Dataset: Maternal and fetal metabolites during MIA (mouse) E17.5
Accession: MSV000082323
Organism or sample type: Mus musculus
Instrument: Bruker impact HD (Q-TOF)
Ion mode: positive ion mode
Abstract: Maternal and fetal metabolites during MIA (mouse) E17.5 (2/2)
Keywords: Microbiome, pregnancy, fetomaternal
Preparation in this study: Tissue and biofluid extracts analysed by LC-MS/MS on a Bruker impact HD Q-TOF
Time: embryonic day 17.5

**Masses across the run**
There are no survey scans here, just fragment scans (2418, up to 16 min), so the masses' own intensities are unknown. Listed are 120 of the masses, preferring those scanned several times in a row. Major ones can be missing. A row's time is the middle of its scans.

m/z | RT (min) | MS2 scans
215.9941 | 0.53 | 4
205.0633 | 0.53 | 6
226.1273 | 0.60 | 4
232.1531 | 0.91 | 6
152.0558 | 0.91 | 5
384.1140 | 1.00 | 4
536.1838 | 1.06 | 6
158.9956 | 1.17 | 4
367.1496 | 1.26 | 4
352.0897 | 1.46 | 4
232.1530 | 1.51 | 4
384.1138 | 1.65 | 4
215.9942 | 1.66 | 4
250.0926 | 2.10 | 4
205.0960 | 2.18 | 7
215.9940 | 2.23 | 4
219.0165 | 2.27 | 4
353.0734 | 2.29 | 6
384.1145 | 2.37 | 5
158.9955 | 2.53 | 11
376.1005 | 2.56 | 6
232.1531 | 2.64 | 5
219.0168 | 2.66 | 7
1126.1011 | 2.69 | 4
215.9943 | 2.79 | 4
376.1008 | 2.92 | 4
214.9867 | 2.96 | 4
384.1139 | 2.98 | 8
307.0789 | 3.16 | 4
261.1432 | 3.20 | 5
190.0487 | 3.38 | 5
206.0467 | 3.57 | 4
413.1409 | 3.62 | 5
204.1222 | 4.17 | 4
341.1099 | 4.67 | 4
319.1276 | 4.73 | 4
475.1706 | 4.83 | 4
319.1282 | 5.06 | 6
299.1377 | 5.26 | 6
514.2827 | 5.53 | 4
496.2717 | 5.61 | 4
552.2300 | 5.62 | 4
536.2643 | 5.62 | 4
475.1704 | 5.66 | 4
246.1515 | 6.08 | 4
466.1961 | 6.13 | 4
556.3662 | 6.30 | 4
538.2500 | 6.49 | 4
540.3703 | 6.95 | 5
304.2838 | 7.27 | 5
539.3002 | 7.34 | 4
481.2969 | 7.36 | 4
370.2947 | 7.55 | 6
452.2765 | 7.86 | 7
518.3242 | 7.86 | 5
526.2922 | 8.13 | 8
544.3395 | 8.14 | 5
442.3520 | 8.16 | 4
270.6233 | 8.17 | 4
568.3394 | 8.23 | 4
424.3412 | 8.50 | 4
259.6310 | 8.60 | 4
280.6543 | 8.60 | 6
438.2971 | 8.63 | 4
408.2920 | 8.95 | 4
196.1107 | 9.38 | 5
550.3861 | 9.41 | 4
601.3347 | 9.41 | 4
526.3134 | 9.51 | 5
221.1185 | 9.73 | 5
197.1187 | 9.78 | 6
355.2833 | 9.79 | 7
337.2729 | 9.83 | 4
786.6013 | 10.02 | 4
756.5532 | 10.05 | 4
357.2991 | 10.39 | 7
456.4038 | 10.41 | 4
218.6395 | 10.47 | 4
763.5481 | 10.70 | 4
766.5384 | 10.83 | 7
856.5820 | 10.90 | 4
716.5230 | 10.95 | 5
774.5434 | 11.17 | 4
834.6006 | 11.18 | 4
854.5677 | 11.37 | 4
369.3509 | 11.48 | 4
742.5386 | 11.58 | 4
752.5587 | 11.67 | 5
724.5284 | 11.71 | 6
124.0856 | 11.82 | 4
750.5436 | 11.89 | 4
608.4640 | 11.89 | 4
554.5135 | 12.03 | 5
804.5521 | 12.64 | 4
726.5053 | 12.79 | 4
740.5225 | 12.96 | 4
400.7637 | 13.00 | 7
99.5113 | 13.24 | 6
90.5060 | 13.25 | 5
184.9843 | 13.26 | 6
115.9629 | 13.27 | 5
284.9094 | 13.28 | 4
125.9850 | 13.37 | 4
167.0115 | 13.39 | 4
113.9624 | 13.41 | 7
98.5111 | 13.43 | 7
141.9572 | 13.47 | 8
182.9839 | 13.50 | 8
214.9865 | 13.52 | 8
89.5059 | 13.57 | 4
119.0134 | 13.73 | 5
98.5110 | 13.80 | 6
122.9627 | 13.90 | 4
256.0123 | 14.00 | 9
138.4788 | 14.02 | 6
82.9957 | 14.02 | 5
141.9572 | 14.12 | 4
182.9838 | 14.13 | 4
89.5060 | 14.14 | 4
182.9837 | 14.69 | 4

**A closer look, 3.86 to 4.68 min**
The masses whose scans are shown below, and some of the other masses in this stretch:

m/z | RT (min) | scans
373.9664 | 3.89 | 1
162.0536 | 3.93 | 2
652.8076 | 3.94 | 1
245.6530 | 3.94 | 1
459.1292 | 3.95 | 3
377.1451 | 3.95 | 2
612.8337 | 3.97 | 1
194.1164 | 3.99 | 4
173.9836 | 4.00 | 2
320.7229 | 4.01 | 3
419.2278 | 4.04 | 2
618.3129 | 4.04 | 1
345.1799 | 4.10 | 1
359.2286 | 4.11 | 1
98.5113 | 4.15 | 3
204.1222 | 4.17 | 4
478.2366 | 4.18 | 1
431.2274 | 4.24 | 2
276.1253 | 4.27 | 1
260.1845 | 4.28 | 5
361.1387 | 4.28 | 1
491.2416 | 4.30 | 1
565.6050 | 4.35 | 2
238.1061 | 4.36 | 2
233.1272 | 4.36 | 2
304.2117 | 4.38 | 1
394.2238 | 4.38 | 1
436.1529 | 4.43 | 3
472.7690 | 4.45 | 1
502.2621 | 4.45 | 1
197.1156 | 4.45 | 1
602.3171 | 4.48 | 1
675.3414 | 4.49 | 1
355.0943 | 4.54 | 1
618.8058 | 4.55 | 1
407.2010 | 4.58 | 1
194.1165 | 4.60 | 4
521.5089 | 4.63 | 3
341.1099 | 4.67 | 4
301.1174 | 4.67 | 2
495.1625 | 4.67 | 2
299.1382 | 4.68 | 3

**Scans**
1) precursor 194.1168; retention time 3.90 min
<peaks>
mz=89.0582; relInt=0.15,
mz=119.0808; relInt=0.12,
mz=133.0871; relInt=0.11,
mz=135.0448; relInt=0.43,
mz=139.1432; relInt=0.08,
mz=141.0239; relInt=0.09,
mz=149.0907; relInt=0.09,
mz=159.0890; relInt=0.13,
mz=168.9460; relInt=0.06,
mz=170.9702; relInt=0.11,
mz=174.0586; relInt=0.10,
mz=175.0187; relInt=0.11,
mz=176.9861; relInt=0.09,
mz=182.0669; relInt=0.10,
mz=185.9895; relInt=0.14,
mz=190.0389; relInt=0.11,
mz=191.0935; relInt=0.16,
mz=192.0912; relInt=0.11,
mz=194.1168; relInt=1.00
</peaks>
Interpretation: Ion C11H16NO2+, likely [M+H]+ of C11H15NO2; structure open.

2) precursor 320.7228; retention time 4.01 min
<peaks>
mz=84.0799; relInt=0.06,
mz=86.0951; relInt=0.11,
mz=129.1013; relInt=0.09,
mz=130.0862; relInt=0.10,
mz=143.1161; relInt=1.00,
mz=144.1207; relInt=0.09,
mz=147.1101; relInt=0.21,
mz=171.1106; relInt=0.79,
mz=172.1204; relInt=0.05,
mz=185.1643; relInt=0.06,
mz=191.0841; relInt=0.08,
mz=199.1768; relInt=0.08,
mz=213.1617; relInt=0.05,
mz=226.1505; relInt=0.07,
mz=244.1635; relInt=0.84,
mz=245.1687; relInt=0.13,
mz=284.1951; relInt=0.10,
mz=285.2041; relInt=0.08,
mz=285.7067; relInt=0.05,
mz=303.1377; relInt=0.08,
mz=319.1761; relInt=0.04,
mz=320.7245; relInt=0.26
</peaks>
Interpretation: Low-mass fragments fit 86.0951 C5H12N+, 84.0799 C5H10N+. No confident formula. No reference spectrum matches.

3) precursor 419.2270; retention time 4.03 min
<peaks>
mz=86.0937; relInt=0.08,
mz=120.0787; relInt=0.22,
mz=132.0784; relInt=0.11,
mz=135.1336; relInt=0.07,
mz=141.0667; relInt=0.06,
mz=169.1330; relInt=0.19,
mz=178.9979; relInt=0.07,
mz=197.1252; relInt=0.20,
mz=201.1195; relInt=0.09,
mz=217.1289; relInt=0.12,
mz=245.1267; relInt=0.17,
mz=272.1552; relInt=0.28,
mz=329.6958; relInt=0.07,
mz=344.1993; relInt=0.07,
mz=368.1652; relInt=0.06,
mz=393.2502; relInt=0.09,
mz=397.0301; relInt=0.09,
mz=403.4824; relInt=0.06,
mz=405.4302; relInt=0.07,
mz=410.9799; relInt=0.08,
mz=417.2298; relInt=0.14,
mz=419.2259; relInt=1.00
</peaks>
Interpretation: Low-mass fragments fit 169.1330 C9H17N2O+. No confident formula. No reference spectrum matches.

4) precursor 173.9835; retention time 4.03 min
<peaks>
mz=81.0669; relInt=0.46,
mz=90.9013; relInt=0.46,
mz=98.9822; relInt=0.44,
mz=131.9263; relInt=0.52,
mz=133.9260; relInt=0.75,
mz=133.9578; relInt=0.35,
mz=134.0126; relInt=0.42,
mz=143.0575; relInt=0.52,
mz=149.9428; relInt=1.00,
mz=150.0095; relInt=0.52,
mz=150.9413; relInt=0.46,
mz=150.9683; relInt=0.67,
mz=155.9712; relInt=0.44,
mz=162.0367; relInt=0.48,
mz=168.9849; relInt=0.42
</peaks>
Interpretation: Reads as inorganic or metal-containing ion.

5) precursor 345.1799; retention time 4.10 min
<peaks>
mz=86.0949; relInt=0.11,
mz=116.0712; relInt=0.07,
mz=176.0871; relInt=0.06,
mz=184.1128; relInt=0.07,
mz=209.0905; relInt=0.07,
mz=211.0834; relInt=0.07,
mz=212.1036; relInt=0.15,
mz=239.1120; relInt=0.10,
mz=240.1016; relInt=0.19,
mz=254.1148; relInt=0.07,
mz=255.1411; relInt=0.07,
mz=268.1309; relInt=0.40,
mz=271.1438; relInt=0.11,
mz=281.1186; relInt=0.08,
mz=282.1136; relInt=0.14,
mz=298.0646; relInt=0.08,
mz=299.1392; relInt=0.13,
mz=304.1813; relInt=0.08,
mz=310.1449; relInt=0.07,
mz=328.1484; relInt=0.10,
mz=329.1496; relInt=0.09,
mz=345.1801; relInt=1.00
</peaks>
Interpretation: Ion formula C19H25N2O4+; adduct and structure open.

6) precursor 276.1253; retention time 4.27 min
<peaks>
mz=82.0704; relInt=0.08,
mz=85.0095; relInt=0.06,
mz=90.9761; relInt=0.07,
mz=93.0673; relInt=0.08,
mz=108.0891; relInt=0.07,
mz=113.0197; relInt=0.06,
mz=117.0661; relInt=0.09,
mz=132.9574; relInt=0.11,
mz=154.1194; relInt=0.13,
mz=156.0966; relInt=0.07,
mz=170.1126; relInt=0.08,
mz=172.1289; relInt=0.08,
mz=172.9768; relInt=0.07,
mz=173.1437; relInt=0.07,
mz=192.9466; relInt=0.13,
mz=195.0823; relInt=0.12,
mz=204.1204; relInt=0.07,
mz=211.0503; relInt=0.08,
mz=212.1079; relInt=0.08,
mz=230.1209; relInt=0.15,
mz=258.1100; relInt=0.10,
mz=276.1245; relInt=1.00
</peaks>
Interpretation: Losses from the precursor: CH2O2 + H2O to 212.1079. No confident formula. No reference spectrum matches.

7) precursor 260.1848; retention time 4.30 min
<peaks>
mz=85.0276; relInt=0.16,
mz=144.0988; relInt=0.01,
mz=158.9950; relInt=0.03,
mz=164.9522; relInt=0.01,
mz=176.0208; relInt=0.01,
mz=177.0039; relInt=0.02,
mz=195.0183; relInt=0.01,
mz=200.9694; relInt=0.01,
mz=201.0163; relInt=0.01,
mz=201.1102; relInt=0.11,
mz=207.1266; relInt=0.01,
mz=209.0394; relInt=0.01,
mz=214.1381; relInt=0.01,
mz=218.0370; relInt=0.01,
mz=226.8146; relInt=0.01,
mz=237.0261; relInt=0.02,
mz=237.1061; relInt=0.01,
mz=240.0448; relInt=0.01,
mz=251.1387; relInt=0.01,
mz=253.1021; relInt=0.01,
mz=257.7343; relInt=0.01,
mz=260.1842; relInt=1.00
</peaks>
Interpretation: Ion formula C13H26NO4+; adduct and structure open. Likely class: Fatty Acyls.
Peak formulas, by exact mass:
  m/z 260.1842 precursor
  m/z 201.1102 C10H17O4+ (C3H9N lost)
  m/z 85.0276 C4H5O2+ (C9H21NO2 lost)

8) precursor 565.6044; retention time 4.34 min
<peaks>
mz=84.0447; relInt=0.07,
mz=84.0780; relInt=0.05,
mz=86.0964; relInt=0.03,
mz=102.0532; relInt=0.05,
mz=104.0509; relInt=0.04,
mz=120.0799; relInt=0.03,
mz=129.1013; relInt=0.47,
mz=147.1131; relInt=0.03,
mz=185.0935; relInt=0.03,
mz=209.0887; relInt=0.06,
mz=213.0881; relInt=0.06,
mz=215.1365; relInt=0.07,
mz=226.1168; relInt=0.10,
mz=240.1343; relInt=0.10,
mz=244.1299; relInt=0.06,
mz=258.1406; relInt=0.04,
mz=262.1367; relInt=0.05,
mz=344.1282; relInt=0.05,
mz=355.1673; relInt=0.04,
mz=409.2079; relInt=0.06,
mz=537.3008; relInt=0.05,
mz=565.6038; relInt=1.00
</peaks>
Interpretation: Low-mass fragments fit 120.0799 C8H10N+, 86.0964 C5H12N+, 84.0447 C4H6NO+. Often a marker: 84.0447 (glutamate or glutamine fragment); isomers are possible. No confident formula. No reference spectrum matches.

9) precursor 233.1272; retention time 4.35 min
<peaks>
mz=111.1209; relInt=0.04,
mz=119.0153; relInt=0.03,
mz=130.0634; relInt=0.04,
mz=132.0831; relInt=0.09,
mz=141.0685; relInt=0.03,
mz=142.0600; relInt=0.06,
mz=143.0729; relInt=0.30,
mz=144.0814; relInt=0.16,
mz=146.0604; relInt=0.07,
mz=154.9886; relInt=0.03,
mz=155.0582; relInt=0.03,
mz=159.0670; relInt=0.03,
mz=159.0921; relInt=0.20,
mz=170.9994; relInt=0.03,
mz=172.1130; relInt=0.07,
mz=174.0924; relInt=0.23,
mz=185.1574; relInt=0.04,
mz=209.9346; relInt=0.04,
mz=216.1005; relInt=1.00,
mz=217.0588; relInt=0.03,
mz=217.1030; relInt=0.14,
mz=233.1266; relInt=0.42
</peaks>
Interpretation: Tentatively Tryptophan ethyl ester, CCOC(=O)C(N)Cc1c[nH]c2ccccc12 or a related isomer (C13H16N2O2, [M+H]+). This scan alone may not settle the call.
Ranked candidates for C13H16N2O2 [M+H]+:
  0.28 Tryptophan ethyl ester, CCOC(=O)C(N)Cc1c[nH]c2ccccc12
  0.03 ethyl 2-amino-3-(1H-indol-4-yl)propanoate, CCOC(=O)C(N)Cc1cccc2[nH]ccc12
  0.69 something else
Peak formulas, by exact mass:
  m/z 216.1005 C13H14NO2+ (NH3 lost)
  m/z 143.0729 C10H9N+•
  m/z 130.0634 C9H8N+ (C4H9NO2 lost)

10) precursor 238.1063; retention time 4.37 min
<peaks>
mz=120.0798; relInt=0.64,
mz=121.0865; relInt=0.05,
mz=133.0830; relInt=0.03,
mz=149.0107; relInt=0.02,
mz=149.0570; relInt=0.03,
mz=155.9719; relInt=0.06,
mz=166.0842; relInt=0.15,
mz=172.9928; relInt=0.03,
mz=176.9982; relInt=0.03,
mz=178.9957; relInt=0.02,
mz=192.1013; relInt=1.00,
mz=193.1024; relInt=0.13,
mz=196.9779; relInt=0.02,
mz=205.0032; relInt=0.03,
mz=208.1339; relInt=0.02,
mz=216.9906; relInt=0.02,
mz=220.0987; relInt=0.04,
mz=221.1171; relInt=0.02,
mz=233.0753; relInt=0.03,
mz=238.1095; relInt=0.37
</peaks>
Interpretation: Losses from the precursor: CH2O2 to 192.1013. Tentative formulas, best first: C12H16NO4+, score 0.93. If right, neutral C12H15NO4, [M+H]+. If C12H16NO4+: fragment formulas: 192.1013 C11H14NO2+, 120.0798 C8H10N+. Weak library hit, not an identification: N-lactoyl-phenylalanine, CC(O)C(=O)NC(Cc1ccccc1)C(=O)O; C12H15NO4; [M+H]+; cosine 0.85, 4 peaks.

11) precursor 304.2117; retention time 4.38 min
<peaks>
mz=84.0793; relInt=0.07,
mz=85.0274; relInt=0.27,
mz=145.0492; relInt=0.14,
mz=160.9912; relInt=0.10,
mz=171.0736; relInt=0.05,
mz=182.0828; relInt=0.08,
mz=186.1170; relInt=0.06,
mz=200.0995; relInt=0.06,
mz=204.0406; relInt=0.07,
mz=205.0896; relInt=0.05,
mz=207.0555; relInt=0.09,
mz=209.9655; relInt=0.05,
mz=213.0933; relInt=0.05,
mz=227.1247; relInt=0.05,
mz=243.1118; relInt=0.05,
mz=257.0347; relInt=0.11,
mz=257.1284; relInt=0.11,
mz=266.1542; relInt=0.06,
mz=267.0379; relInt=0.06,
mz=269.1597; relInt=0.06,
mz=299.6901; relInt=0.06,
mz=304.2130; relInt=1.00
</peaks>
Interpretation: Low-mass fragments fit 85.0274 C4H5O2+, 84.0793 C5H10N+. Often a marker: 84.0793 (lysine or pipecolate immonium); isomers are possible. No confident formula. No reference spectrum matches.

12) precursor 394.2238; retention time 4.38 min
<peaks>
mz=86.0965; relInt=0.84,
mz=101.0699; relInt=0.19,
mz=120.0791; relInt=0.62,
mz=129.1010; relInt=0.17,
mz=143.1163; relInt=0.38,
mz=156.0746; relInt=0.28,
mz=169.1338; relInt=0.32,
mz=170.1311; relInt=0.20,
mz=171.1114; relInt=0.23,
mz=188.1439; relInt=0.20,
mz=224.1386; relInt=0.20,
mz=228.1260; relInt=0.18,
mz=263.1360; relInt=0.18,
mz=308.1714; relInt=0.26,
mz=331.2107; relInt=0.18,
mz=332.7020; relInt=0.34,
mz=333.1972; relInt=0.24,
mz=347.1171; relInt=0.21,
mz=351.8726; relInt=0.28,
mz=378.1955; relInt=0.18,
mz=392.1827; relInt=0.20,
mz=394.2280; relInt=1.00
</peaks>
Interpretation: Low-mass fragments fit 101.0699 C4H9N2O+, 86.0965 C5H12N+. Often a marker: 86.0965 (leucine or isoleucine immonium); isomers are possible. No confident formula. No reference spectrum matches.

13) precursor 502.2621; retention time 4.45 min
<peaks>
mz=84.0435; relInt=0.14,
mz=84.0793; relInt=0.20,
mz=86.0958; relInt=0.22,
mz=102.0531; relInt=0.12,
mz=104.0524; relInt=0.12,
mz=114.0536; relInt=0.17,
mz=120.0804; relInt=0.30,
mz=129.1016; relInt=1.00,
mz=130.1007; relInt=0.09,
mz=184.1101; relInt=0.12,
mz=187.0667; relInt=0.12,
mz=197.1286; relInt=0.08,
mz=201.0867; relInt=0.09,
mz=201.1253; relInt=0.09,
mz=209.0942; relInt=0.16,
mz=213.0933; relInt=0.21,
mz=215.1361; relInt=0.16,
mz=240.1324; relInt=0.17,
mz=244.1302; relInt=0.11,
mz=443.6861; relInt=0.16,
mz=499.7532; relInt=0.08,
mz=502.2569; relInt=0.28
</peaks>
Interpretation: Low-mass fragments fit 120.0804 C8H10N+, 114.0536 C5H8NO2+, 86.0958 C5H12N+, 84.0793 C5H10N+, 84.0435 C4H6NO+. Often a marker: 120.0804 (phenylalanine immonium), 86.0958 (leucine or isoleucine immonium), 84.0793 (lysine or pipecolate immonium); isomers are possible. No confident formula. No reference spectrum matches.

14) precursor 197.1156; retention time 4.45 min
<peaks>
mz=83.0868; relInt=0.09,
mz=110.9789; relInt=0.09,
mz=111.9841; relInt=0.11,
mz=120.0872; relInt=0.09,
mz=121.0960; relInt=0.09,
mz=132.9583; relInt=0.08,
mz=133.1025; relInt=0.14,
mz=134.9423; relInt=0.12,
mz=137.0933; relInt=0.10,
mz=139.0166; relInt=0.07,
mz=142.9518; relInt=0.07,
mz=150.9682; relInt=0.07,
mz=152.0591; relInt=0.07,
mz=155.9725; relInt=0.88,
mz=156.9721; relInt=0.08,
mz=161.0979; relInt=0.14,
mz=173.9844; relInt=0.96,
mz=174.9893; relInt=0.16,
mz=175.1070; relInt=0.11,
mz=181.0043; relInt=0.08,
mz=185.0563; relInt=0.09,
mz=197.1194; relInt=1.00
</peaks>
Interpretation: Losses from the precursor: C2H4O2 to 137.0933. No confident formula. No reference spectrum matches.

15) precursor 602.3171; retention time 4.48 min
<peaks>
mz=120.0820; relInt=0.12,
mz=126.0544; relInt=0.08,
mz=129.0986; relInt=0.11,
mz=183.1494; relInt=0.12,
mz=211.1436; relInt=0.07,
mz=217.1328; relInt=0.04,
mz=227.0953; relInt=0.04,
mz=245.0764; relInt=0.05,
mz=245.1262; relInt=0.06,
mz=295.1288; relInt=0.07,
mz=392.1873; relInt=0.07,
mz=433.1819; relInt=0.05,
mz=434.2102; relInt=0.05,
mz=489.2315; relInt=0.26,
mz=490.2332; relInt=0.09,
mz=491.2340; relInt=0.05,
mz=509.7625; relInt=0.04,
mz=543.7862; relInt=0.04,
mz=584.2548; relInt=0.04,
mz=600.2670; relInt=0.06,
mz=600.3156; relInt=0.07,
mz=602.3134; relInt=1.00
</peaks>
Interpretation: Best ion formula, uncertain: C30H44N5O8+.

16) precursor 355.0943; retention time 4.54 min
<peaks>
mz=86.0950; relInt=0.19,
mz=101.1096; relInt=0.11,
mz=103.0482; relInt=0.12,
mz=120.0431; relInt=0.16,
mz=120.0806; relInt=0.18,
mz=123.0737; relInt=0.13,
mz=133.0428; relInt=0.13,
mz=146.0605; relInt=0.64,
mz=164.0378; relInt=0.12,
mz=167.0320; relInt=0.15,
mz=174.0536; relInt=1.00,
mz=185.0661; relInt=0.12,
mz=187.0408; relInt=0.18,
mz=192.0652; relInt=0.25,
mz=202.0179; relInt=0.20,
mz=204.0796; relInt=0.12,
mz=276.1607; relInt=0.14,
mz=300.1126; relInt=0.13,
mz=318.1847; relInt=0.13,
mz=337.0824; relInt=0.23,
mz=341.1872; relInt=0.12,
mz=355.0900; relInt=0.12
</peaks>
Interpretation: Losses from the precursor: H2O to 337.0824. Low-mass fragments fit 120.0806 C8H10N+, 86.0950 C5H12N+. Often a marker: 120.0806 (phenylalanine immonium), 86.0950 (leucine or isoleucine immonium); isomers are possible. No confident formula. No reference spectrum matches.

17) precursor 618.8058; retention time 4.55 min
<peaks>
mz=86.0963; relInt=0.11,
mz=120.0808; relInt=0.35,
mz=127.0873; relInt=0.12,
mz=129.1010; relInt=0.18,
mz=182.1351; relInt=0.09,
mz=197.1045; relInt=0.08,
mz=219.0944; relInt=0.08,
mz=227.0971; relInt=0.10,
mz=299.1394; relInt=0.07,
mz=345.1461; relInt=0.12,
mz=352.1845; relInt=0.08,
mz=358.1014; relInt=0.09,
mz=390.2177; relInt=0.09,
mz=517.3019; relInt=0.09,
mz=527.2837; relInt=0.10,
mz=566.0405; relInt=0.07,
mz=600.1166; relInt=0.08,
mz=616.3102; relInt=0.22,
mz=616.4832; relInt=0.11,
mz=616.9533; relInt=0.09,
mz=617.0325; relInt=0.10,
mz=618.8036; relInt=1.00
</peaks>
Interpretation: Low-mass fragments fit 120.0808 C8H10N+, 86.0963 C5H12N+. Often a marker: 120.0808 (phenylalanine immonium), 86.0963 (leucine or isoleucine immonium); isomers are possible. No confident formula. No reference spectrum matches.

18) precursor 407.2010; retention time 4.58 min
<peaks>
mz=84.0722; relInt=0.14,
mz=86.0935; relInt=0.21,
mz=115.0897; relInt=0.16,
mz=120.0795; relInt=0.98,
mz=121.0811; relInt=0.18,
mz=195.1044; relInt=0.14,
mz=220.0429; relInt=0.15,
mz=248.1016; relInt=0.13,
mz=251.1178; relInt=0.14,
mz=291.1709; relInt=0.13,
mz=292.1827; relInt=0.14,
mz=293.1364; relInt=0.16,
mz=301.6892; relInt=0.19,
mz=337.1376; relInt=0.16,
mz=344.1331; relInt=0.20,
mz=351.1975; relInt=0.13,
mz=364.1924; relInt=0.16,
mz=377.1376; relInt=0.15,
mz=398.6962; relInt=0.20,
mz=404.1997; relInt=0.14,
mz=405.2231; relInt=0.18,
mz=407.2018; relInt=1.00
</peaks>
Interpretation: Losses from the precursor: HNCO to 364.1924. Low-mass fragments fit 120.0795 C8H10N+. Often a marker: 120.0795 (phenylalanine immonium); isomers are possible. No confident formula. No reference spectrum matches.

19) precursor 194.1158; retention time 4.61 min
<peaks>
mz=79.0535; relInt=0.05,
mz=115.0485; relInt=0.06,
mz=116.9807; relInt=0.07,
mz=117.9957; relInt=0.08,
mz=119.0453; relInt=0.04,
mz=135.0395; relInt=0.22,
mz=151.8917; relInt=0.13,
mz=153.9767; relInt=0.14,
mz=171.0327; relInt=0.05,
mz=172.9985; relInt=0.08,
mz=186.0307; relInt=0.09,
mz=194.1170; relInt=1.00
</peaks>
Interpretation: Best ion formula, uncertain: C11H16NO2+. This scan alone may not settle the call.

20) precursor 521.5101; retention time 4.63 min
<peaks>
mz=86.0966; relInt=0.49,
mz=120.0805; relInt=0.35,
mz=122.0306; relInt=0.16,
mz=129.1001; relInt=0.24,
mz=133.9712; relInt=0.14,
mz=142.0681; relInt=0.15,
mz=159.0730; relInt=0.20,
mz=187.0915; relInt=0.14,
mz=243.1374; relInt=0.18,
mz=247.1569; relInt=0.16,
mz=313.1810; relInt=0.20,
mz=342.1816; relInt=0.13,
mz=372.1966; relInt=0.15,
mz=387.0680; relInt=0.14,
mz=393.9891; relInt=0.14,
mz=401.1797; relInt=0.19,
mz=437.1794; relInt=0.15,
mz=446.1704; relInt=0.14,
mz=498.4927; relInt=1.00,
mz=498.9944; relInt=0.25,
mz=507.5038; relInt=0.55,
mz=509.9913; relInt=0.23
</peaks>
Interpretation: Low-mass fragments fit 120.0805 C8H10N+, 86.0966 C5H12N+. Often a marker: 120.0805 (phenylalanine immonium), 86.0966 (leucine or isoleucine immonium); isomers are possible. No confident formula. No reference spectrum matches.

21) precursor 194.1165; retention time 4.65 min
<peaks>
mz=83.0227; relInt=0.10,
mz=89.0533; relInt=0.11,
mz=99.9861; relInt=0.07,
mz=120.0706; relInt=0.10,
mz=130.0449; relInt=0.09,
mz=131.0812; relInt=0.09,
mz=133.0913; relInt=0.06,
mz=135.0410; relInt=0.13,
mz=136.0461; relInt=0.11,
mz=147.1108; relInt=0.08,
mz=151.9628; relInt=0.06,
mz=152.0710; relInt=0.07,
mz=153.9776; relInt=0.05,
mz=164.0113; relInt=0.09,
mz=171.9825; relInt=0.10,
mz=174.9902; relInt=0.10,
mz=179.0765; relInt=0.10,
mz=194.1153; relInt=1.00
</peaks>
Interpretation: Best ion formula, uncertain: C11H16NO2+. This scan alone may not settle the call.

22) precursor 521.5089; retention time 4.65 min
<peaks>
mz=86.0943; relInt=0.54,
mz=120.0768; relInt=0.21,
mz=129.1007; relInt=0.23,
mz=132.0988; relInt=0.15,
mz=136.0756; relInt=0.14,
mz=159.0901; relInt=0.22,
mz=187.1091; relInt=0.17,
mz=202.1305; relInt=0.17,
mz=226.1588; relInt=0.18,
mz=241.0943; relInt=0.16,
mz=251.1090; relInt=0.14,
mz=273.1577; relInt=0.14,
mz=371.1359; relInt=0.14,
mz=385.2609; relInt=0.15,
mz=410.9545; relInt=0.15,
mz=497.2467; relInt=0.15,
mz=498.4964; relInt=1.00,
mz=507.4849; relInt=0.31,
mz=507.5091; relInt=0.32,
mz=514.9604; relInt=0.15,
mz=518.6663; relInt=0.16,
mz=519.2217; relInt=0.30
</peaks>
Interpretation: Low-mass fragments fit 159.0901 C10H11N2+, 136.0756 C8H10NO+. Often a marker: 159.0901 (tryptophan immonium); isomers are possible. No confident formula. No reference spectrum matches.

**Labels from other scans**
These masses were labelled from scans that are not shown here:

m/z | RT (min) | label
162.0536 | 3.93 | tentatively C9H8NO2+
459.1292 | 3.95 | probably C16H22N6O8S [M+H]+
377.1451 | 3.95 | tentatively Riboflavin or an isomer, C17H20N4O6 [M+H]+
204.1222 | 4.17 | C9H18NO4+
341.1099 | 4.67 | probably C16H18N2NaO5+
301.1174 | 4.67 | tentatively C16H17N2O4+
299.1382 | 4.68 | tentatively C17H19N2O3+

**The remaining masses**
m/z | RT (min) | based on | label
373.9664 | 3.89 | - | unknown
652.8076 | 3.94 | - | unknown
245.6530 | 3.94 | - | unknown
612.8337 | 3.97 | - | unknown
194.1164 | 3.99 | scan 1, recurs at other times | probably C11H15NO2 [M+H]+ (perhaps background, or a peak's tail)
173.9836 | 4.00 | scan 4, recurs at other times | probably an inorganic or metal-containing ion (perhaps background, or a peak's tail)
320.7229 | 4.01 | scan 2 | unknown
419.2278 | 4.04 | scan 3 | unknown
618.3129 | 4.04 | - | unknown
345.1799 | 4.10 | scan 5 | probably C19H25N2O4+
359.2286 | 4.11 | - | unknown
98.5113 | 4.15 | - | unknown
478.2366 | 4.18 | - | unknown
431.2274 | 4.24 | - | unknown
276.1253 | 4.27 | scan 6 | unknown
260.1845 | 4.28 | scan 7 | C13H26NO4+
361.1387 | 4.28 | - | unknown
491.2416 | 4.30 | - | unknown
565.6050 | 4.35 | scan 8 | unknown
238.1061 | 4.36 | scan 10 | unknown
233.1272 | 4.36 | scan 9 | tentatively Tryptophan ethyl ester or an isomer, C13H16N2O2 [M+H]+
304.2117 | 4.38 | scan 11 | unknown
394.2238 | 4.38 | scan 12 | unknown
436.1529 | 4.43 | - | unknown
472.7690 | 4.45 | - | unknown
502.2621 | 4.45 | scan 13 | unknown
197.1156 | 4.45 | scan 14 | unknown
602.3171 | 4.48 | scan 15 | tentatively C30H44N5O8+
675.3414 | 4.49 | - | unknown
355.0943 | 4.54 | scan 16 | unknown
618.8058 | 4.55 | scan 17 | unknown
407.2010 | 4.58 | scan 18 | unknown
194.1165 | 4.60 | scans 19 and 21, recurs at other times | tentatively C11H16NO2+ (perhaps background, or a peak's tail)
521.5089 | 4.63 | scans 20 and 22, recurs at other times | unknown (perhaps background, or a peak's tail)
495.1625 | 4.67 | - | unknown